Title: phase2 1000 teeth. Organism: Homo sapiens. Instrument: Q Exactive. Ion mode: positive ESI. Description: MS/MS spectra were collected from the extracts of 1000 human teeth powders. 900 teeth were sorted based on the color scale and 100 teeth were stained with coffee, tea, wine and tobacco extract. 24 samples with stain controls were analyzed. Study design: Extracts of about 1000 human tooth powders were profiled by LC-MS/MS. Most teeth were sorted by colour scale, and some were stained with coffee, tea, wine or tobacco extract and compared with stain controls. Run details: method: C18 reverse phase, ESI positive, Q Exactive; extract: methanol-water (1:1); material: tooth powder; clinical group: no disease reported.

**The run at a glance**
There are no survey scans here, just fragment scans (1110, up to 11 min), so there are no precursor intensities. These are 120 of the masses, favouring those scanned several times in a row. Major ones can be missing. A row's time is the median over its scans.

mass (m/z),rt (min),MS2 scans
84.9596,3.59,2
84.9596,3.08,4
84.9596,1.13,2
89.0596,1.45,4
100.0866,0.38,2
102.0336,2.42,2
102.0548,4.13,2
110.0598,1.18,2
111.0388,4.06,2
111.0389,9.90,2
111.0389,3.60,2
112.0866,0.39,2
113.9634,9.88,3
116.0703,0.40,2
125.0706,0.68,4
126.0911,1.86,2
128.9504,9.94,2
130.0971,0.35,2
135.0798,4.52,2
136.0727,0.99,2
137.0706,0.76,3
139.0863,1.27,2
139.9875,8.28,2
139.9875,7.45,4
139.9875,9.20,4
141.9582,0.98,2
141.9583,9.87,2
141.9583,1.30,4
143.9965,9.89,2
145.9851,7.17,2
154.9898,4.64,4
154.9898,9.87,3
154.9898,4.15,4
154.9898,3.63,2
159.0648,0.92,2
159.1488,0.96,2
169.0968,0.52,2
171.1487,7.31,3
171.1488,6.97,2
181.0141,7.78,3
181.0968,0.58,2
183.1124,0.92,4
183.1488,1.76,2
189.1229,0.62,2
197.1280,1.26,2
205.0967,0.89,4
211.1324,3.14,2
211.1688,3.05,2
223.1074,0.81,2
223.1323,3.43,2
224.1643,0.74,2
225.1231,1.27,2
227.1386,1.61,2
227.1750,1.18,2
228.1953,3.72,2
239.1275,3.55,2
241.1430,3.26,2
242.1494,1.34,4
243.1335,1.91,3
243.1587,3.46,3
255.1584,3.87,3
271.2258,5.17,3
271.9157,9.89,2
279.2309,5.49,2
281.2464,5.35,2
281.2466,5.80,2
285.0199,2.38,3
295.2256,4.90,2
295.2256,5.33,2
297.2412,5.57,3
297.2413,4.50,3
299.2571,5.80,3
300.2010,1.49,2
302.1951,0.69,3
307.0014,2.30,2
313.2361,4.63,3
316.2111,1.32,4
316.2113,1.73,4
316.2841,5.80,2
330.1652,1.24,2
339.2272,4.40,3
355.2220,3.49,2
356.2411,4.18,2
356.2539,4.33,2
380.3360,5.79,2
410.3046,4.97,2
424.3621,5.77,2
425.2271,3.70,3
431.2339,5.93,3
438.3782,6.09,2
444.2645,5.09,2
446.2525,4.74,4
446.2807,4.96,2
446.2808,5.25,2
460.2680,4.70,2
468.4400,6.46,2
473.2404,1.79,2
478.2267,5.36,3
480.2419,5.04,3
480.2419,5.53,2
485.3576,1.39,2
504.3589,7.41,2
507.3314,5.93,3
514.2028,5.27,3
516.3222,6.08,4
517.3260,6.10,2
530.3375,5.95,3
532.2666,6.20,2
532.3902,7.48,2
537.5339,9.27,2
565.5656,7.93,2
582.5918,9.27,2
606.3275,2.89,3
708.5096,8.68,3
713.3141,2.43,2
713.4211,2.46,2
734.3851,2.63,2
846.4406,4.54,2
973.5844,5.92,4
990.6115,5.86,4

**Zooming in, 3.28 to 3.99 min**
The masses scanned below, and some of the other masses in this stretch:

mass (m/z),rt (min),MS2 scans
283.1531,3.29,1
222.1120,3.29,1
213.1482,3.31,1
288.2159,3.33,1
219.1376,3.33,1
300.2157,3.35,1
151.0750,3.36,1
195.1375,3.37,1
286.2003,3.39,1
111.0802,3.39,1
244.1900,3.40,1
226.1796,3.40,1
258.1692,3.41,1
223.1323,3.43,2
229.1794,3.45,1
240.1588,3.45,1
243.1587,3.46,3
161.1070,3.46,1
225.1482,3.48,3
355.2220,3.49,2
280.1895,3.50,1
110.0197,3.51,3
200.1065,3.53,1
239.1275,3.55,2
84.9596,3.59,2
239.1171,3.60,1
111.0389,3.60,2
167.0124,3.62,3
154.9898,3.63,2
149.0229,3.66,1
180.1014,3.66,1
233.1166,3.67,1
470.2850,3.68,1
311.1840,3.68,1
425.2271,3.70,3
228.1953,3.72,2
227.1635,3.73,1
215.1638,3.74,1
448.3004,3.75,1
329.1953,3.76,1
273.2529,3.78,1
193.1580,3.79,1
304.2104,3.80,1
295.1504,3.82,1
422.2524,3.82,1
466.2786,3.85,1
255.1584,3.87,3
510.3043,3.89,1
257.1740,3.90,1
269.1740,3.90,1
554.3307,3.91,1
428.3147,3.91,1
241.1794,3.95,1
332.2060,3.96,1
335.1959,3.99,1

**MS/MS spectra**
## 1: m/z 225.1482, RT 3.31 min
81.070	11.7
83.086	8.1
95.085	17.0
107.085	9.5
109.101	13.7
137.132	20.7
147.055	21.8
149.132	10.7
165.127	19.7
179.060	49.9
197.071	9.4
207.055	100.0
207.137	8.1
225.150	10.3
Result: C13H21O3+; most likely C13H20O3 as [M+H]+. No structure assigned.

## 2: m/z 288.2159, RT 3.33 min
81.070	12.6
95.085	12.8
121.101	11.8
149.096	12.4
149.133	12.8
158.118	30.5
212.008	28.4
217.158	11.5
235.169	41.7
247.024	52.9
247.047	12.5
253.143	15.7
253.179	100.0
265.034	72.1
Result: The ion is C15H30NO4+.
Peak formulas, by exact mass: 81.070 C6H9+; 95.085 C7H11+; 121.101 C9H13+; 149.096 C10H13O+; 149.133 C11H17+; 158.118 C8H16NO2+; 217.158 C15H21O+; 235.169 C15H23O2+ (2 H2O + NH3 lost); 253.179 C15H25O3+ (H2O + NH3 lost)

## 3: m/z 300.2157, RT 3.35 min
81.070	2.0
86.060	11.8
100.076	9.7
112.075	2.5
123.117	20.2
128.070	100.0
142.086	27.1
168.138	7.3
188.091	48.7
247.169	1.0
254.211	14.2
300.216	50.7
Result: C16H30NO4+; most likely C16H29NO4 as [M+H]+. No structure assigned.
Peak formulas, by exact mass: 86.060 C4H8NO+; 100.076 C5H10NO+; 123.117 C9H15+; 128.070 C6H10NO2+; 142.086 C7H12NO2+; 168.138 C10H18NO+; 188.091 C8H14NO4+; 254.211 C15H28NO2+ (CH2O2 lost); 300.216 precursor

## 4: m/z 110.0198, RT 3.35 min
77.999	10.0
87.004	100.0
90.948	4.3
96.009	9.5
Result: Reads as inorganic or metal-containing ion.

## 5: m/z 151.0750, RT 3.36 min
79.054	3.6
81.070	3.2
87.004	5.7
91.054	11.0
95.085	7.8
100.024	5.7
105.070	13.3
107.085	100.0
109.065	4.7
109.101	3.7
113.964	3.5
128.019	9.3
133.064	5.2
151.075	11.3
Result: C9H11O2+; most likely C9H10O2 as [M+H]+. No structure assigned. Likely class: Benzene and substituted derivatives.
Candidates for C9H10O2 [M+H]+, with the chance of each: 3,4-Dimethylbenzoic acid, Cc1ccc(C(=O)O)cc1C: 22%; Hydrocinnamic acid, O=C(O)CCc1ccccc1: 9%; 3,5-dimethylbenzoic acid, Cc1cc(C)cc(C(=O)O)c1: 8%; 2,3-dimethylbenzoic acid, Cc1cccc(C(=O)O)c1C: 7%; 2,4-dimethylbenzoic acid, Cc1ccc(C(=O)O)c(C)c1: 5%; something else: 49%
Peak formulas, by exact mass: 91.054 C7H7+ (C2H4O2 lost); 95.085 C7H11+ (C2O2 lost); 105.070 C8H9+ (CH2O2 lost); 107.085 C8H11+ (CO2 lost); 109.065 C7H9O+ (C2H2O lost); 133.064 C9H9O+ (H2O lost); 151.075 precursor

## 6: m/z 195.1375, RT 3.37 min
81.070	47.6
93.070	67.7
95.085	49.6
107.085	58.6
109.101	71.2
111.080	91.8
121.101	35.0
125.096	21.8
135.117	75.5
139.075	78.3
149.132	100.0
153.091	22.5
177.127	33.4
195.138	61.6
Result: The ion is C12H19O2+.
Peak formulas, by exact mass: 81.070 C6H9+; 93.070 C7H9+; 95.085 C7H11+; 107.085 C8H11+ (C4H8O2 lost); 109.101 C8H13+ (C4H6O2 lost); 111.080 C7H11O+ (C5H8O lost); 121.101 C9H13+ (C3H6O2 lost); 125.096 C8H13O+ (C4H6O lost); 135.117 C10H15+ (C2H4O2 lost); 139.075 C8H11O2+ (C4H8 lost); 149.132 C11H17+ (CH2O2 lost); 153.091 C9H13O2+ (C3H6 lost); 177.127 C12H17O+ (H2O lost); 195.138 precursor

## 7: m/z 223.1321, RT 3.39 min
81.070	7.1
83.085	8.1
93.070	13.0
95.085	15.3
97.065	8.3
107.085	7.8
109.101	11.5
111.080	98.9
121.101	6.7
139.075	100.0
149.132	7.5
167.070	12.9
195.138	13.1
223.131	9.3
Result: The ion is C13H19O3+.
Peak formulas, by exact mass: 81.070 C6H9+; 83.085 C6H11+; 93.070 C7H9+; 95.085 C7H11+; 97.065 C6H9O+; 107.085 C8H11+; 109.101 C8H13+; 111.080 C7H11O+; 121.101 C9H13+; 139.075 C8H11O2+ (C5H8O lost); 149.132 C11H17+ (C2H2O3 lost); 167.070 C9H11O3+ (C4H8 lost); 195.138 C12H19O2+ (CO lost); 223.131 precursor

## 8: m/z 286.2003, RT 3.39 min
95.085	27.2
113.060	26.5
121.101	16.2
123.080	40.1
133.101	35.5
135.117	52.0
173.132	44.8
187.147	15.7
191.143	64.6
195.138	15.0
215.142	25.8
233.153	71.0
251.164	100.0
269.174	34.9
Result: The ion is C15H28NO4+.
Peak formulas, by exact mass: 95.085 C7H11+; 113.060 C6H9O2+; 121.101 C9H13+; 123.080 C8H11O+; 133.101 C10H13+; 135.117 C10H15+; 173.132 C13H17+; 187.147 C14H19+; 191.143 C13H19O+; 195.138 C12H19O2+ (C3H9NO2 lost); 215.142 C15H19O+; 233.153 C15H21O2+ (2 H2O + NH3 lost); 251.164 C15H23O3+ (H2O + NH3 lost); 269.174 C15H25O4+ (NH3 lost)

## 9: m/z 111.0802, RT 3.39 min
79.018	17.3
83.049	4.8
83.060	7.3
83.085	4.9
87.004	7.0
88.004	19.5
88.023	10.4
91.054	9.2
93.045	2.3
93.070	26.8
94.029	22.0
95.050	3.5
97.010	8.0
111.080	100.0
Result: C7H11O+; most likely C7H10O as [M+H]+. No structure assigned.

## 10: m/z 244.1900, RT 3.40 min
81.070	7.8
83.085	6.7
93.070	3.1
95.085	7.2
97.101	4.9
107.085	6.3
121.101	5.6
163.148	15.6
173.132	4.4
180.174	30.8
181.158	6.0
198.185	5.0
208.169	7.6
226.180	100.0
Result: C13H26NO3+; most likely C13H25NO3 as [M+H]+. No structure assigned. Likely class: Fatty Acyls.
Candidates for C13H25NO3 [M+H]+, with the chance of each: 13-amino-13-oxotridecanoic acid, NC(=O)CCCCCCCCCCCC(=O)O (in silico): 21%; something else: 79%
Peak formulas, by exact mass: 81.070 C6H9+; 83.085 C6H11+; 95.085 C7H11+; 97.101 C7H13+; 107.085 C8H11+; 121.101 C9H13+; 163.148 C12H19+; 173.132 C13H17+; 180.174 C12H22N+ (CH2O2 + H2O lost); 181.158 C12H21O+ (CH5NO2 lost); 198.185 C12H24NO+ (CH2O2 lost); 208.169 C13H22NO+ (2 H2O lost); 226.180 C13H24NO2+ (H2O lost)

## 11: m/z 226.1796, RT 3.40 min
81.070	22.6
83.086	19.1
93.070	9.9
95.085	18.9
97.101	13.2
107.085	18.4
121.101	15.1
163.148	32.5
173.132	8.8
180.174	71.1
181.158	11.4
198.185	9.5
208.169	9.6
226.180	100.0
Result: Comes out with scan 10, and together they fit one molecule, C13H25NO3, as [M+H]+ there and [M+H-H2O]+ here. So this ion is probably C13H24NO2+.
Peak formulas, by exact mass: 81.070 C6H9+; 83.086 C6H11+; 93.070 C7H9+; 95.085 C7H11+; 97.101 C7H13+; 107.085 C8H11+; 121.101 C9H13+; 163.148 C12H19+ (CH5NO2 lost); 173.132 C13H17+ (2 H2O + NH3 lost); 180.174 C12H22N+ (CH2O2 lost); 181.158 C12H21O+ (CH3NO lost); 208.169 C13H22NO+ (H2O lost); 226.180 precursor

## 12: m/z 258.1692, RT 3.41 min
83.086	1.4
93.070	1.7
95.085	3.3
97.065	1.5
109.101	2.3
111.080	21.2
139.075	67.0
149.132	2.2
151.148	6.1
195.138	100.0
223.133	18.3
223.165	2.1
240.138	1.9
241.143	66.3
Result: The ion is C13H24NO4+.
Peak formulas, by exact mass: 111.080 C7H11O+; 139.075 C8H11O2+; 151.148 C11H19+; 195.138 C12H19O2+ (CH5NO2 lost); 223.133 C13H19O3+ (H2O + NH3 lost); 241.143 C13H21O4+ (NH3 lost)

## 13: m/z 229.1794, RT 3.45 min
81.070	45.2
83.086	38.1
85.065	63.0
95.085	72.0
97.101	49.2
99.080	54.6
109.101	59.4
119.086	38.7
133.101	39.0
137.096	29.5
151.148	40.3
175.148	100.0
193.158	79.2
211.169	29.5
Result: The ion is C13H25O3+.
Peak formulas, by exact mass: 81.070 C6H9+; 83.086 C6H11+; 85.065 C5H9O+; 95.085 C7H11+; 97.101 C7H13+; 99.080 C6H11O+; 109.101 C8H13+; 119.086 C9H11+; 133.101 C10H13+; 151.148 C11H19+ (C2H6O3 lost); 175.148 C13H19+ (3 H2O lost); 193.158 C13H21O+ (2 H2O lost); 211.169 C13H23O2+ (H2O lost)

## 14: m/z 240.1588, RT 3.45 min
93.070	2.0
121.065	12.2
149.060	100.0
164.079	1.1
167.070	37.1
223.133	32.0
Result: The ion is C13H22NO3+. Some main peaks are unassigned, so the spectrum may be mixed.

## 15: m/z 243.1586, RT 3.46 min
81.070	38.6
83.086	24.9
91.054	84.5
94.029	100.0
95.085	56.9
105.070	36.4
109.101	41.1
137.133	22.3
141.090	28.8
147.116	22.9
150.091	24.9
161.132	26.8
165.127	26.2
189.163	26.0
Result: By mass alone: 165.127 C11H17O+, 137.133 C10H17+, 109.101 C8H13+, 95.085 C7H11+, 83.086 C6H11+, 81.070 C6H9+.

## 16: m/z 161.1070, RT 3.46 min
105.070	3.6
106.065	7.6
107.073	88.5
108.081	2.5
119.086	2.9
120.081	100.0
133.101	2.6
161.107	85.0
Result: The ion is C10H13N2+.
Peak formulas, by exact mass: 106.065 C7H8N+ (C3H5N lost); 107.073 C7H9N+•; 120.081 C8H10N+ (C2H3N lost); 161.107 precursor

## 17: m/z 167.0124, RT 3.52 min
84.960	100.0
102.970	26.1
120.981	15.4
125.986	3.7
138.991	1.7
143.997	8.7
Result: Reads as inorganic or metal-containing ion.

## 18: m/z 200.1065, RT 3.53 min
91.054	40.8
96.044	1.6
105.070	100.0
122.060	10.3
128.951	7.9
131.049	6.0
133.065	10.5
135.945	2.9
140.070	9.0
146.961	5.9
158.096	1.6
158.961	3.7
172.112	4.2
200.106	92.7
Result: C13H14NO+; most likely C13H13NO as [M+H]+. No structure assigned.
Candidates for C13H13NO [M+H]+, with the chance of each: 3-phenyl-1-(1H-pyrrol-2-yl)propan-1-one, O=C(CCc1ccccc1)c1ccc[nH]1: 33%; 3-Phenyl-1-(pyrrol-1-yl)propan-1-one, O=C(CCc1ccccc1)n1cccc1: 4%; something else: 63%
Peak formulas, by exact mass: 91.054 C7H7+; 105.070 C8H9+ (C5H5NO lost); 122.060 C7H8NO+ (C6H6 lost); 131.049 C9H7O+ (C4H7N lost); 133.065 C9H9O+ (C4H5N lost); 172.112 C12H14N+ (CO lost); 200.106 precursor

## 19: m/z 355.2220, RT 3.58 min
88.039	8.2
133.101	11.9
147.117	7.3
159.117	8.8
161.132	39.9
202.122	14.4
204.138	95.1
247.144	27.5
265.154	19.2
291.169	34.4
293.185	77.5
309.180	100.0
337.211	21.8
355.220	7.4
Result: C18H31N2O5+; most likely C18H30N2O5 as [M+H]+. No structure assigned.
Peak formulas, by exact mass: 88.039 C3H6NO2+; 133.101 C10H13+; 147.117 C11H15+; 159.117 C12H15+; 161.132 C12H17+; 204.138 C13H18NO+; 265.154 C14H21N2O3+ (C4H10O2 lost); 291.169 C16H23N2O3+; 293.185 C16H25N2O3+ (C2H6O2 lost); 309.180 C16H25N2O4+ (C2H6O lost); 337.211 C18H29N2O4+ (H2O lost); 355.220 precursor

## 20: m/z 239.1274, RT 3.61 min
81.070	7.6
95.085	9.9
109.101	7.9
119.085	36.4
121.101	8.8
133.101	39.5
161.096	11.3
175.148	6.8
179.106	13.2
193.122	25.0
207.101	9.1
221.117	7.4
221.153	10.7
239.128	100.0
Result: C13H19O4+; most likely C13H18O4 as [M+H]+. No structure assigned.
Candidates for C13H18O4 [M+H]+, with the chance of each: 3-methoxycarbonyladamantane-1-carboxylic acid, COC(=O)C12CC3CC(CC(C(=O)O)(C3)C1)C2: 8%; 3-(carboxymethyl)adamantane-1-carboxylic acid, O=C(O)CC12CC3CC(C1)CC(C(=O)O)(C3)C2: 4%; 2-methoxycarbonyladamantane-2-carboxylic acid, COC(=O)C1(C(=O)O)C2CC3CC(C2)CC1C3: 3%; COC(=O)C12CC3CC(C)(CC(C1)C(=O)O3)C2: 3%; CC(=O)C12OC3CCCC(C)C3(C)C1OC2=O: 3%; something else: 79%
Peak formulas, by exact mass: 81.070 C6H9+; 95.085 C7H11+; 109.101 C8H13+; 119.085 C9H11+; 121.101 C9H13+; 133.101 C10H13+; 161.096 C11H13O+ (C2H6O3 lost); 179.106 C11H15O2+ (C2H4O2 lost); 193.122 C12H17O2+ (CH2O2 lost); 207.101 C12H15O3+ (CH4O lost); 221.117 C13H17O3+ (H2O lost); 239.128 precursor

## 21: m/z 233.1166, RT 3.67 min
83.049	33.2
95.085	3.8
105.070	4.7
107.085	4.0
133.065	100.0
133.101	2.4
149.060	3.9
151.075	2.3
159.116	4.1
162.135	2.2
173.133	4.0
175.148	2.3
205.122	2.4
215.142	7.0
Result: The ion is C14H17O3+.
Peak formulas, by exact mass: 83.049 C5H7O+; 105.070 C8H9+; 133.065 C9H9O+; 159.116 C12H15+ (C2H2O3 lost)

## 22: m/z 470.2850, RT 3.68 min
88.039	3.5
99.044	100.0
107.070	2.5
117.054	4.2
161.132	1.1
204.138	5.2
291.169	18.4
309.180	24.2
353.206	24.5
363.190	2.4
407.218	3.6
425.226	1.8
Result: C23H40N3O7+; most likely C23H36N2O7 as [M+NH4]+. No structure assigned.
Peak formulas, by exact mass: 99.044 C5H7O2+; 117.054 C5H9O3+; 204.138 C13H18NO+; 291.169 C16H23N2O3+; 309.180 C16H25N2O4+; 353.206 C18H29N2O5+

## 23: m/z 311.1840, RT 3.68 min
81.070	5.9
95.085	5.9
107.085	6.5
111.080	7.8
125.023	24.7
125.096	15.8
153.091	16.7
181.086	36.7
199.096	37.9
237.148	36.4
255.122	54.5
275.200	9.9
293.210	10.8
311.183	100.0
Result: Formula only (level 4): ion C17H27O5+; adduct uncertain.
Peak formulas, by exact mass: 81.070 C6H9+; 95.085 C7H11+; 107.085 C8H11+; 111.080 C7H11O+; 125.023 C6H5O3+; 125.096 C8H13O+; 153.091 C9H13O2+; 181.086 C10H13O3+; 199.096 C10H15O4+; 237.148 C14H21O3+ (C3H6O2 lost); 255.122 C13H19O5+ (C4H8 lost); 311.183 precursor

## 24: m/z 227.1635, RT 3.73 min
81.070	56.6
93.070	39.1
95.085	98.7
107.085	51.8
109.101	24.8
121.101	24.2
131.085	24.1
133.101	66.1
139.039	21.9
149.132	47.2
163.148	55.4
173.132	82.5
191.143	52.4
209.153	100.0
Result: The ion is C13H23O3+.
Peak formulas, by exact mass: 81.070 C6H9+; 93.070 C7H9+; 95.085 C7H11+; 107.085 C8H11+; 109.101 C8H13+; 121.101 C9H13+; 131.085 C10H11+; 133.101 C10H13+; 149.132 C11H17+ (C2H6O3 lost); 163.148 C12H19+ (CH2O2 + H2O lost); 173.132 C13H17+ (3 H2O lost); 191.143 C13H19O+ (2 H2O lost); 209.153 C13H21O2+ (H2O lost)

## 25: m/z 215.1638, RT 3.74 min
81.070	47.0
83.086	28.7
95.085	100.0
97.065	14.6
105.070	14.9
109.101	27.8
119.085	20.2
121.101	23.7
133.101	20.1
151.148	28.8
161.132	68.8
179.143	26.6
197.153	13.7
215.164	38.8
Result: Level 3: related to the [M+H]+ ion of 3-Hydroxydecanoic acid, CCCCCCCC(O)CC(=O)O, with +C2H2 (+26.0157 Da). That gives C12H22O3 ([M+H]+). Suggests C2H2 more (two carbons and a double bond). The link is tentative.
Peak formulas, by exact mass: 81.070 C6H9+; 83.086 C6H11+; 95.085 C7H11+; 97.065 C6H9O+; 105.070 C8H9+; 109.101 C8H13+; 119.085 C9H11+; 121.101 C9H13+; 133.101 C10H13+; 161.132 C12H17+ (3 H2O lost); 179.143 C12H19O+ (2 H2O lost); 215.164 precursor

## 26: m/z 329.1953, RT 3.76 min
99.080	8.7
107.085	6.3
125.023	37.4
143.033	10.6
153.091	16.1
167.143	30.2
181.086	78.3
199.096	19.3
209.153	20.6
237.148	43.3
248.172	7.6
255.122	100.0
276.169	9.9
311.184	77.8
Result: The ion is C17H29O6+.
Peak formulas, by exact mass: 99.080 C6H11O+; 107.085 C8H11+; 125.023 C6H5O3+; 143.033 C6H7O4+; 153.091 C9H13O2+; 167.143 C11H19O+; 181.086 C10H13O3+; 199.096 C10H15O4+; 209.153 C13H21O2+; 237.148 C14H21O3+ (C3H8O3 lost); 255.122 C13H19O5+ (C4H10O lost); 311.184 C17H27O5+ (H2O lost)

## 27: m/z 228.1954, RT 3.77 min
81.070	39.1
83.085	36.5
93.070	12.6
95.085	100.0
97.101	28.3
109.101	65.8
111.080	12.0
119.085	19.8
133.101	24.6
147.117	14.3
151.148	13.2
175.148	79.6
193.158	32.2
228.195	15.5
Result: The ion is C13H26NO2+.
Peak formulas, by exact mass: 81.070 C6H9+; 83.085 C6H11+; 93.070 C7H9+; 95.085 C7H11+; 97.101 C7H13+; 109.101 C8H13+; 111.080 C7H11O+; 119.085 C9H11+; 133.101 C10H13+; 147.117 C11H15+; 151.148 C11H19+ (C2H7NO2 lost); 175.148 C13H19+ (2 H2O + NH3 lost); 193.158 C13H21O+ (H2O + NH3 lost); 228.195 precursor

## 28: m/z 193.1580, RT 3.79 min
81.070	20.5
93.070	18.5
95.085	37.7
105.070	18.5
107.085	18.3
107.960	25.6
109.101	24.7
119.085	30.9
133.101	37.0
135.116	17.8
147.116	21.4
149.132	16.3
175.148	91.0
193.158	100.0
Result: The ion is C13H21O+. May be an in-source fragment.
Peak formulas, by exact mass: 81.070 C6H9+; 93.070 C7H9+; 95.085 C7H11+ (C6H10O lost); 105.070 C8H9+ (C5H12O lost); 107.085 C8H11+ (C5H10O lost); 109.101 C8H13+ (C5H8O lost); 119.085 C9H11+ (C4H10O lost); 133.101 C10H13+ (C3H8O lost); 135.116 C10H15+ (C3H6O lost); 147.116 C11H15+ (C2H6O lost); 149.132 C11H17+ (C2H4O lost); 175.148 C13H19+ (H2O lost); 193.158 precursor

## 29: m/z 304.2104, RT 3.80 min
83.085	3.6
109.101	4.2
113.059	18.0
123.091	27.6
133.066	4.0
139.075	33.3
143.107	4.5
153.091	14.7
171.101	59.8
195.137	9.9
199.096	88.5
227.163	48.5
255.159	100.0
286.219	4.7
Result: C15H30NO5+; most likely C15H26O5 as [M+NH4]+. No structure assigned.
Peak formulas, by exact mass: 109.101 C8H13+; 113.059 C6H9O2+; 139.075 C8H11O2+; 143.107 C8H15O2+; 153.091 C9H13O2+; 171.101 C9H15O3+; 195.137 C12H19O2+; 227.163 C13H23O3+ (C2H7NO2 lost); 255.159 C14H23O4+

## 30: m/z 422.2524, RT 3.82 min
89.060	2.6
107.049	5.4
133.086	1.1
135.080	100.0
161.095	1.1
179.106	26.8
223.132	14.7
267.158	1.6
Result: The ion is C23H36NO6+.
Peak formulas, by exact mass: 107.049 C7H7O+; 135.080 C9H11O+; 179.106 C11H15O2+; 223.132 C13H19O3+

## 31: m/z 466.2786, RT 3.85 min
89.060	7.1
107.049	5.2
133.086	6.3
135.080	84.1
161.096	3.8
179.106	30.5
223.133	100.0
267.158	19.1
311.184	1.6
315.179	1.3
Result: The ion is C25H40NO7+. Likely class: Benzene and substituted derivatives.
Peak formulas, by exact mass: 107.049 C7H7O+; 135.080 C9H11O+; 179.106 C11H15O2+; 223.133 C13H19O3+; 267.158 C15H23O4+

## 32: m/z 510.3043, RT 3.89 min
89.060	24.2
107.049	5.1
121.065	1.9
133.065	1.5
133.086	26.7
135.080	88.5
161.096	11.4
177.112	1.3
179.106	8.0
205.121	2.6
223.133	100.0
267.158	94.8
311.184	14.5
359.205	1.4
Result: C27H44NO8+; most likely C27H40O8 as [M+NH4]+. No structure assigned. Likely class: Benzene and substituted derivatives.
Candidates for C27H40O8 [M+NH4]+, with the chance of each: CC(C)(c1ccc(OCCOCCOCCO)cc1)c1ccc(OCCOCCOCCO)cc1: 25%; CC(C)(c1ccc(OCCOCCO)cc1)c1ccc(OCCOCCOCCOCCO)cc1 (in silico): 8%; CCC(c1ccc(OCCOCCOCCO)cc1)c1ccc(OCCOCCOCCO)cc1: 4%; something else: 63%
Peak formulas, by exact mass: 107.049 C7H7O+; 135.080 C9H11O+; 161.096 C11H13O+; 179.106 C11H15O2+; 223.133 C13H19O3+; 267.158 C15H23O4+; 311.184 C17H27O5+

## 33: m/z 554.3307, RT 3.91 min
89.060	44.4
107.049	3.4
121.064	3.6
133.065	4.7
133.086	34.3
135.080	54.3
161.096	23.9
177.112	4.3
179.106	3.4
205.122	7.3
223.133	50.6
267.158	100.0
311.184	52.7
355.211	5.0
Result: C29H48NO9+; most likely C29H44O9 as [M+NH4]+. No structure assigned.
Candidates for C29H44O9 [M+NH4]+, with the chance of each: CC(C)(c1ccc(OCCOCCOCCO)cc1)c1ccc(OCCOCCOCCOCCO)cc1 (in silico): 16%; CC(C)(c1ccc(OCCOCCOCCO)cc1)c1ccc(OCCOCCOCCO)c(CCO)c1: 6%; something else: 78%
Peak formulas, by exact mass: 89.060 C4H9O2+; 133.065 C9H9O+; 133.086 C6H13O3+; 135.080 C9H11O+; 161.096 C11H13O+; 177.112 C8H17O4+; 205.122 C13H17O2+; 223.133 C13H19O3+; 267.158 C15H23O4+; 311.184 C17H27O5+; 355.211 C19H31O6+

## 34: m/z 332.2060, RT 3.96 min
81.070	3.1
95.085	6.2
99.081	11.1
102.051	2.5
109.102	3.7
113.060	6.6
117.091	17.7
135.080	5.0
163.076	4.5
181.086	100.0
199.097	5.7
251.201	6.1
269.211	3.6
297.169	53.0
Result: C16H30NO6+; most likely C16H26O6 as [M+NH4]+. No structure assigned.
Peak formulas, by exact mass: 95.085 C7H11+; 99.081 C6H11O+; 113.060 C6H9O2+; 117.091 C6H13O2+; 135.080 C9H11O+; 181.086 C10H13O3+; 297.169 C16H25O5+ (H2O + NH3 lost)

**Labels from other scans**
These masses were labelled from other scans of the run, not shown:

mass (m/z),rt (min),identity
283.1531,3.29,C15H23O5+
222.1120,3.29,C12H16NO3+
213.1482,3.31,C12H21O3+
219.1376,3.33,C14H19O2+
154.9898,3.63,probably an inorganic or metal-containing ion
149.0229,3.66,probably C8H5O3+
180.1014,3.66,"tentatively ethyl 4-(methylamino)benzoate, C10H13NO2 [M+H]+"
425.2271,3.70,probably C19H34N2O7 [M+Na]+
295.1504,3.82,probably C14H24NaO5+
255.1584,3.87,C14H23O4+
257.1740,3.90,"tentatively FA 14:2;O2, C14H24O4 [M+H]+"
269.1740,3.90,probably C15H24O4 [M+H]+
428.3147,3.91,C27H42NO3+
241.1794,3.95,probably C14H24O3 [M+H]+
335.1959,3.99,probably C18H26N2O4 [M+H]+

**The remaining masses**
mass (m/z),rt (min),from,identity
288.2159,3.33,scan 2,C15H30NO4+
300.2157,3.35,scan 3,probably C16H29NO4 [M+H]+
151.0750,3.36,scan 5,probably C9H10O2 [M+H]+
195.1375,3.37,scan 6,C12H19O2+
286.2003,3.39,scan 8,C15H28NO4+
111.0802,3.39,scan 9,probably C7H10O [M+H]+
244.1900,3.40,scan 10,probably C13H25NO3 [M+H]+
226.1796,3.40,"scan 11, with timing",probably [M+H-H2O]+ of the molecule that gives 244.1900 (C13H25NO3)
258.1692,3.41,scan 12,C13H24NO4+
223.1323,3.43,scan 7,C13H19O3+
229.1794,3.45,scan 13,C13H25O3+
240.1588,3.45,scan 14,probably C13H22NO3+ (the spectrum may be mixed)
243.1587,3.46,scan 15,unknown
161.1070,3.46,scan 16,C10H13N2+
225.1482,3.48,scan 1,probably C13H20O3 [M+H]+
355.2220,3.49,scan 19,probably C18H30N2O5 [M+H]+
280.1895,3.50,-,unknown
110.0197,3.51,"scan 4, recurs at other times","probably an inorganic or metal-containing ion (perhaps background, or a peak's tail)"
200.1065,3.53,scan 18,probably C13H13NO [M+H]+
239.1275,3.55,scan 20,probably C13H18O4 [M+H]+
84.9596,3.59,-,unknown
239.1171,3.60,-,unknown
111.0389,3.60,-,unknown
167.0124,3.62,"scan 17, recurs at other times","probably an inorganic or metal-containing ion (perhaps background, or a peak's tail)"
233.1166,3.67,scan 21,C14H17O3+
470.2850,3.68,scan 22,probably C23H36N2O7 [M+NH4]+
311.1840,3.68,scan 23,C17H27O5+
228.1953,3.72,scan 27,C13H26NO2+
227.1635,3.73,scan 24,C13H23O3+
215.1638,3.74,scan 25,probably C12H22O3 [M+H]+
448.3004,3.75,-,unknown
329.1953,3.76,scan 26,C17H29O6+
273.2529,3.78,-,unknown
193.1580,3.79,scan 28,C13H21O+
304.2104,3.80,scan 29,probably C15H26O5 [M+NH4]+
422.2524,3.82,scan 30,C23H36NO6+
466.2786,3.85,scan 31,C25H40NO7+
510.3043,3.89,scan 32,probably C27H40O8 [M+NH4]+
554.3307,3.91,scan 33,probably C29H44O9 [M+NH4]+
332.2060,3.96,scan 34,probably C16H26O6 [M+NH4]+

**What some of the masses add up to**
- At 3.40 min, 2 masses probably come from one molecule, C13H25NO3: 244.1900 [M+H]+ and 226.1796 [M+H-H2O]+.